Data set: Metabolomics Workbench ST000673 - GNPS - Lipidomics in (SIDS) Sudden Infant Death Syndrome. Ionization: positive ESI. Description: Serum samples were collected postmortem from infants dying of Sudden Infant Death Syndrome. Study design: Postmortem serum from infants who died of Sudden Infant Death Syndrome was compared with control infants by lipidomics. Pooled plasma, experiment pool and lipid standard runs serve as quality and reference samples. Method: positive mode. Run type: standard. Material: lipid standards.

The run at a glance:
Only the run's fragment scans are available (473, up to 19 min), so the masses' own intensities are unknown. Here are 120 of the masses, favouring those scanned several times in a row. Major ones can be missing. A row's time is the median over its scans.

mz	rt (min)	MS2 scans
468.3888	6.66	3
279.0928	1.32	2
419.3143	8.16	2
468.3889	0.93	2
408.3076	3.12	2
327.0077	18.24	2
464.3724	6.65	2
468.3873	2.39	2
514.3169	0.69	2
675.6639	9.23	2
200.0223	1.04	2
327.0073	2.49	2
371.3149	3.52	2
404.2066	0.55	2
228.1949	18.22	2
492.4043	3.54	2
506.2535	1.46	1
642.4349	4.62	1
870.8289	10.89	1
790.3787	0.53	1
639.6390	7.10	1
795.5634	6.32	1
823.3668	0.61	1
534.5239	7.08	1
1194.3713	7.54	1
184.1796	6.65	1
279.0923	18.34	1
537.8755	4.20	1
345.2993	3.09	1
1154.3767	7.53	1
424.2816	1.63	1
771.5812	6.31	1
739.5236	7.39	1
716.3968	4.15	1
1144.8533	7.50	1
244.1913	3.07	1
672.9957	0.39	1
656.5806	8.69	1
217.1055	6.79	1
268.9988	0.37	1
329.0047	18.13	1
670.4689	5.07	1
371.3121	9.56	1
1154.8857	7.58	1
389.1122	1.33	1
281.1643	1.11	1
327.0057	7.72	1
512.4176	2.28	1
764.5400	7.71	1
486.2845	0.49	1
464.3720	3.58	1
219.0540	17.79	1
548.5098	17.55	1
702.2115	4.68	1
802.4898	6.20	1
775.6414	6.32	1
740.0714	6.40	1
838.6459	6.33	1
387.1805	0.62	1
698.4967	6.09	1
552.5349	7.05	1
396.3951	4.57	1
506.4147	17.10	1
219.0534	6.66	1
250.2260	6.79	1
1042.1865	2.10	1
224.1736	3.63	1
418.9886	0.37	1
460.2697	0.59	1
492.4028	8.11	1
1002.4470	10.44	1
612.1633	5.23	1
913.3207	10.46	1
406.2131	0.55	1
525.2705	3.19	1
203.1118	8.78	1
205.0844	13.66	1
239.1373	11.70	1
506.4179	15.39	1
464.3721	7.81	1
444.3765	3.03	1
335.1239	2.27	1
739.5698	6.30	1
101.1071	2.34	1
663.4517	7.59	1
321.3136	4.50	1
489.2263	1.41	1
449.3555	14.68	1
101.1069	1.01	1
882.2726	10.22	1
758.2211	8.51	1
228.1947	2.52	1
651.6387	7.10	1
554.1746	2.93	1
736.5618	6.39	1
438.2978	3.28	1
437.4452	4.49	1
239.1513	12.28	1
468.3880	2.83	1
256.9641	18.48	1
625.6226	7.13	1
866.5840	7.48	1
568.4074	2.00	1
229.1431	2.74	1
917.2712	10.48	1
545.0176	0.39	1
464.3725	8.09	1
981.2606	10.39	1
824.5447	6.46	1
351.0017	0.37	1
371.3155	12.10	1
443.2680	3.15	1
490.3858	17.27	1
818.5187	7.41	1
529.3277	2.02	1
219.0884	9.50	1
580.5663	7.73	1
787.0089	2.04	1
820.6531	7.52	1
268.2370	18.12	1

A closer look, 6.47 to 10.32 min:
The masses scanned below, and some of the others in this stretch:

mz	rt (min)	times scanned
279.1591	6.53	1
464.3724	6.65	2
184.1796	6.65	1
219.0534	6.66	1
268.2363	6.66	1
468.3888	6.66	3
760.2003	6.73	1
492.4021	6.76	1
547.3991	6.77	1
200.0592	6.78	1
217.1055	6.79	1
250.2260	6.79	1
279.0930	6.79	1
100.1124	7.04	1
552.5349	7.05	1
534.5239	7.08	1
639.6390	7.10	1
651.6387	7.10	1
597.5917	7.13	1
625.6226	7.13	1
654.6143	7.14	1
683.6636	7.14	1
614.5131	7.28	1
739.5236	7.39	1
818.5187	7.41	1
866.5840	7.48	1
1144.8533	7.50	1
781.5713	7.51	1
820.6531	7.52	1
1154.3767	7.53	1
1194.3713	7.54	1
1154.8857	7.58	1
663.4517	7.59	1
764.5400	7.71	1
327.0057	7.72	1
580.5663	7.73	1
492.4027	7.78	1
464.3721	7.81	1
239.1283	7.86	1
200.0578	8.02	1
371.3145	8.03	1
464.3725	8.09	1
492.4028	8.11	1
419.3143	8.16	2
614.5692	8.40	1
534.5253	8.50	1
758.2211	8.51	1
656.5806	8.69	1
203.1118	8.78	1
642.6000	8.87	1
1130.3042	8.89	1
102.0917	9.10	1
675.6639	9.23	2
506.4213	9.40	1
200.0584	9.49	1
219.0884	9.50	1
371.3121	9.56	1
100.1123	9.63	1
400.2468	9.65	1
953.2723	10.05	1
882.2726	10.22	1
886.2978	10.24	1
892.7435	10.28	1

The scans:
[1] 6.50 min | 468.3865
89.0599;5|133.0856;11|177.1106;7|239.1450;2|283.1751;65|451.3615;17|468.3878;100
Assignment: Tentatively Hexaethylene glycol monododecyl ether, CCCCCCCCCCCCOCCOCCOCCOCCOCCOCCO or a related isomer (C24H50O7, [M+NH4]+). Class: Organooxygen compounds.
Chance of each structure for C24H50O7 [M+NH4]+: Hexaethylene glycol monododecyl ether, CCCCCCCCCCCCOCCOCCOCCOCCOCCOCCO 29%; CCCCCCCCCCC(C)OCCOCCOCCOCCOCCOCCO (in silico) 4%; CCCCCCCC(CCCC)OCCOCCOCCOCCOCCOCCO 3%; something else 64%
Peak formulas, by exact mass: 283.1751 C12H27O7+; 451.3615 C24H51O7+; 468.3878 precursor

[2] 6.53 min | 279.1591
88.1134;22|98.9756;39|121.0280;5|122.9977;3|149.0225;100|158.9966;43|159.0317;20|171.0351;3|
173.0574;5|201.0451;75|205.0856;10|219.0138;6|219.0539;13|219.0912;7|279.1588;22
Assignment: Reads as calcium adduct ion (CaC10H27N2O4+).

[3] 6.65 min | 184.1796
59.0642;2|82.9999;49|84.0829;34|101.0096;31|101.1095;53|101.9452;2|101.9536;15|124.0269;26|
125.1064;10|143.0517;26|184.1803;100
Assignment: Best ion formula, uncertain: C10H22N3+. This spectrum alone may not be enough to confirm it. Much of the strong signal is not assigned to this ion.

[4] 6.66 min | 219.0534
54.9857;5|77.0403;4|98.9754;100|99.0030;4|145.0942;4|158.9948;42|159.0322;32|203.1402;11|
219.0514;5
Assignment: Likely metal adduct ion.

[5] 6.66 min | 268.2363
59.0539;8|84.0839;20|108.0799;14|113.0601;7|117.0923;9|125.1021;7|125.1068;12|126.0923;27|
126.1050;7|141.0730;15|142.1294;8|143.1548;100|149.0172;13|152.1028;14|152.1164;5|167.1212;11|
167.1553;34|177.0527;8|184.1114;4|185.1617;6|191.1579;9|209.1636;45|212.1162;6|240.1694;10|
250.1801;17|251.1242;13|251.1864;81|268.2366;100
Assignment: Neutral losses: C3H9N to 209.1636. By mass alone: 143.1548 C8H19N2+, 125.1068 C7H13N2+, 108.0799 C7H10N+.

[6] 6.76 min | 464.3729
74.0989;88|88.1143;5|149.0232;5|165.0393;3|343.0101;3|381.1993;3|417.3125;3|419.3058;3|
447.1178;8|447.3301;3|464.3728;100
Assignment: Best ion formula, uncertain: C28H50NO4+. A better scan would help confirm this.

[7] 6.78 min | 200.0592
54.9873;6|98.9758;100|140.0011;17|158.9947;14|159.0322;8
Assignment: Reads as calcium adduct ion (CaC7H14NO3+).

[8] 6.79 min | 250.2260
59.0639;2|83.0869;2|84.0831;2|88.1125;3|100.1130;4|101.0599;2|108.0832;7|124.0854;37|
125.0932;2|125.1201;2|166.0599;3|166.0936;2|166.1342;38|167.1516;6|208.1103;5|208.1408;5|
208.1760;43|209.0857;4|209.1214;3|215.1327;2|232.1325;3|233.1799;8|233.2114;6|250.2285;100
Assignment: By mass alone: 100.1130 C6H14N+, 88.1125 C5H14N+.

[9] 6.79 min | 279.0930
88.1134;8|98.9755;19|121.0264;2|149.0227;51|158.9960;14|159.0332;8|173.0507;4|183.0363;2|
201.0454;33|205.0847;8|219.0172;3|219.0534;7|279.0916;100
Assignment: Ion formula C18H16OP+; adduct and structure open.

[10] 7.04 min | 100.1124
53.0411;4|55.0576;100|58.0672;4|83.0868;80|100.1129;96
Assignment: Ion formula C6H14N+; adduct and structure open.

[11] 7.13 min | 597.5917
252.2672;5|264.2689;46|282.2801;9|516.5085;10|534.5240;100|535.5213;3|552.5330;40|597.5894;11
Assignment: Likely the lipid Cer 37:1;O2 (C37H73NO3, [M+NH4]+).
Peak formulas, by exact mass: 252.2672 C17H34N+; 264.2689 C18H34N+; 282.2801 C18H36NO+; 534.5240 C35H68NO2+; 552.5330 C35H70NO3+; 597.5894 precursor

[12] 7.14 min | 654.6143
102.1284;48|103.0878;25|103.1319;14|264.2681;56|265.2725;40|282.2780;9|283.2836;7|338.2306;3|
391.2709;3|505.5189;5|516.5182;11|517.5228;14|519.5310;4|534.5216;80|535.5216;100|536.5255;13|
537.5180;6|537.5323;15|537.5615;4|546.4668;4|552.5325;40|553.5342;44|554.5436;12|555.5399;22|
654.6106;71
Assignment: By mass alone: 102.1284 C6H16N+. Ranked ion formulas (unconfirmed): C44H80NO2+, score 0.22.

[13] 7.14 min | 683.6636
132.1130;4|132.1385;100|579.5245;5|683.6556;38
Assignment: By mass alone: 132.1385 C7H18NO+. Ranked ion formulas (unconfirmed): C42H87N2O4+, score 0.25.

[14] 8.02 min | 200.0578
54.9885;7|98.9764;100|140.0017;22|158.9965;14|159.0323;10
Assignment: Reads as calcium adduct ion (CaC7H14NO3+).

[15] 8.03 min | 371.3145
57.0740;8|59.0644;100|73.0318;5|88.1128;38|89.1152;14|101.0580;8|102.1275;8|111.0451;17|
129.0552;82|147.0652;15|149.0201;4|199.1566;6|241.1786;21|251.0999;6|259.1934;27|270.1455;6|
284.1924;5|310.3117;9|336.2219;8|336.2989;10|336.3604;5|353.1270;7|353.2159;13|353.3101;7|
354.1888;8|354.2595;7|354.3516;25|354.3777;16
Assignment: Best ion formula, uncertain: C22H43O4+.

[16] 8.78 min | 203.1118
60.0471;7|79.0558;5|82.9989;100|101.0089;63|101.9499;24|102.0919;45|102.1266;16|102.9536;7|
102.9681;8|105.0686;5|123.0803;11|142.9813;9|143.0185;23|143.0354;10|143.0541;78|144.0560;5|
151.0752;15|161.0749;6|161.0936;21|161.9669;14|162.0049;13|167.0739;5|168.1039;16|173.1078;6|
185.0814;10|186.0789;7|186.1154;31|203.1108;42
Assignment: No annotation.

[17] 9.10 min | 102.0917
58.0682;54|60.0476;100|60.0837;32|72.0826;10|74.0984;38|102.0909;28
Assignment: Best ion formula, uncertain: C5H12NO+.

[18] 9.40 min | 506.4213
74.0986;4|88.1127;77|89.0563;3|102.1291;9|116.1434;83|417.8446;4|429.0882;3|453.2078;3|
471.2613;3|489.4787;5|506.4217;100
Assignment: By mass alone: 116.1434 C7H18N+, 88.1127 C5H14N+. Ranked ion formulas (unconfirmed): C31H56NO4+, score 0.44.

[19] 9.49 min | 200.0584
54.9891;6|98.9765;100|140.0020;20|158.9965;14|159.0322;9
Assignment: Reads as calcium adduct ion (CaC7H14NO3+).

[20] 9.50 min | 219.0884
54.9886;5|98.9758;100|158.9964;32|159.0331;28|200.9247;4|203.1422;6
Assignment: Likely metal adduct ion.

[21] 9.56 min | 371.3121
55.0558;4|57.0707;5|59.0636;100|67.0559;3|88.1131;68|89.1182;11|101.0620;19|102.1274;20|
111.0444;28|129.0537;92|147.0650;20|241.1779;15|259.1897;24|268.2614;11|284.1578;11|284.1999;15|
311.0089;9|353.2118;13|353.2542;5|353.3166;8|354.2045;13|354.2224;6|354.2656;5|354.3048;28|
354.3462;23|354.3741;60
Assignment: By mass alone: 111.0444 C6H7O2+, 102.1274 C6H16N+, 57.0707 C4H9+.

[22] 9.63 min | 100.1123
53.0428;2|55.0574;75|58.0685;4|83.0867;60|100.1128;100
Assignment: Ion formula C6H14N+; adduct and structure open.

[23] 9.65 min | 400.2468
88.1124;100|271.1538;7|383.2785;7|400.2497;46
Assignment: By mass alone: 88.1124 C5H14N+. Ranked ion formulas (unconfirmed): C24H34NO4+, score 0.42; C17H39NO7P+, score 0.09.

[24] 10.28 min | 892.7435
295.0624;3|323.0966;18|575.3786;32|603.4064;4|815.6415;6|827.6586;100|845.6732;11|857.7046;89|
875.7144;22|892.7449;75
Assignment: Neutral losses: NH3 to 875.7144, H2O + NH3 to 857.7046.

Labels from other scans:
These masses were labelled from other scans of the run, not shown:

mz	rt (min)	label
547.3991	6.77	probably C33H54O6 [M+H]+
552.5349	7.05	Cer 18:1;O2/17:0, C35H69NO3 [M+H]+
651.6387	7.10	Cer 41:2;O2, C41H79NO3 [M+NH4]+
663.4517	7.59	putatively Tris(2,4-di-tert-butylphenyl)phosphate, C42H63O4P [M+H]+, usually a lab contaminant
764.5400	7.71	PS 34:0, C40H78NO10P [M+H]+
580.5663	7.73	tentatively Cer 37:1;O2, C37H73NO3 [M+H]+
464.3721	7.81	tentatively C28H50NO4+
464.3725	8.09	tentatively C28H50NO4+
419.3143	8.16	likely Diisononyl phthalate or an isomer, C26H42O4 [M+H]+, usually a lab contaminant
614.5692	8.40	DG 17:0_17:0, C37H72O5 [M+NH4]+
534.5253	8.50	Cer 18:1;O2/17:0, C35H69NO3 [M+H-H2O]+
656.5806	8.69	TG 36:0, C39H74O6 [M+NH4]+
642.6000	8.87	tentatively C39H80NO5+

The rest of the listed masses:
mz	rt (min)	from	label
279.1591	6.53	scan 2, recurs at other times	probably a calcium adduct ion (perhaps background, or a peak's tail)
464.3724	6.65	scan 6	tentatively C28H50NO4+
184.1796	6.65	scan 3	tentatively C10H22N3+ (the spectrum may be mixed)
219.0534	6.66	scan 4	probably a metal adduct ion
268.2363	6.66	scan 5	no label
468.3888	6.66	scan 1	tentatively Hexaethylene glycol monododecyl ether or an isomer, C24H50O7 [M+NH4]+, usually a lab contaminant
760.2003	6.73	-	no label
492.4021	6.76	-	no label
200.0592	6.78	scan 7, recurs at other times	probably a calcium adduct ion (perhaps background, or a peak's tail)
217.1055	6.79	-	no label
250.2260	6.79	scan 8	no label
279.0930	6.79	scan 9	probably C18H16OP+
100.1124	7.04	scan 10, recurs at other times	probably C6H14N+ (perhaps background, or a peak's tail)
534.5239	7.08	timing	probably [M+H-H2O]+ of the molecule that gives 552.5349 (Cer 18:1;O2/17:0)
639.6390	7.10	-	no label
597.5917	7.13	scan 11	likely Cer 37:1;O2, C37H73NO3 [M+NH4]+
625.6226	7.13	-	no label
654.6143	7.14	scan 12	no label
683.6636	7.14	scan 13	no label
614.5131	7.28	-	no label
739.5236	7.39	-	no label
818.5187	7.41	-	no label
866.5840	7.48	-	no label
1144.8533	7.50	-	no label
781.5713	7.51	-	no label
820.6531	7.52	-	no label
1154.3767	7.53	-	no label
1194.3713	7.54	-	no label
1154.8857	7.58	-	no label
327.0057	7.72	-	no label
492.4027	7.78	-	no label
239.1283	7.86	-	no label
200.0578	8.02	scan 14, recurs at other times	probably a calcium adduct ion (perhaps background, or a peak's tail)
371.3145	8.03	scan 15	tentatively C22H43O4+
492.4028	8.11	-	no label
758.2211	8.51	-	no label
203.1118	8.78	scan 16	no label
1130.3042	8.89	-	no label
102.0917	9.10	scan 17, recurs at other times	tentatively C5H12NO+ (perhaps background, or a peak's tail)
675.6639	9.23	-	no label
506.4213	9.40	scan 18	no label
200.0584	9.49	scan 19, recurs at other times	probably a calcium adduct ion (perhaps background, or a peak's tail)
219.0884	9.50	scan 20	probably a metal adduct ion
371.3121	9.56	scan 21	no label
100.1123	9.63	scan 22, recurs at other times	probably C6H14N+ (perhaps background, or a peak's tail)
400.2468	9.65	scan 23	no label
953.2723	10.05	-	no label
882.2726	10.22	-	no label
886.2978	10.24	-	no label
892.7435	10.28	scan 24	no label

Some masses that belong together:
- At 7.05 min, 2 masses probably come from one molecule, Cer 18:1;O2/17:0 (C35H69NO3): 552.5349 [M+H]+ and 534.5239 [M+H-H2O]+.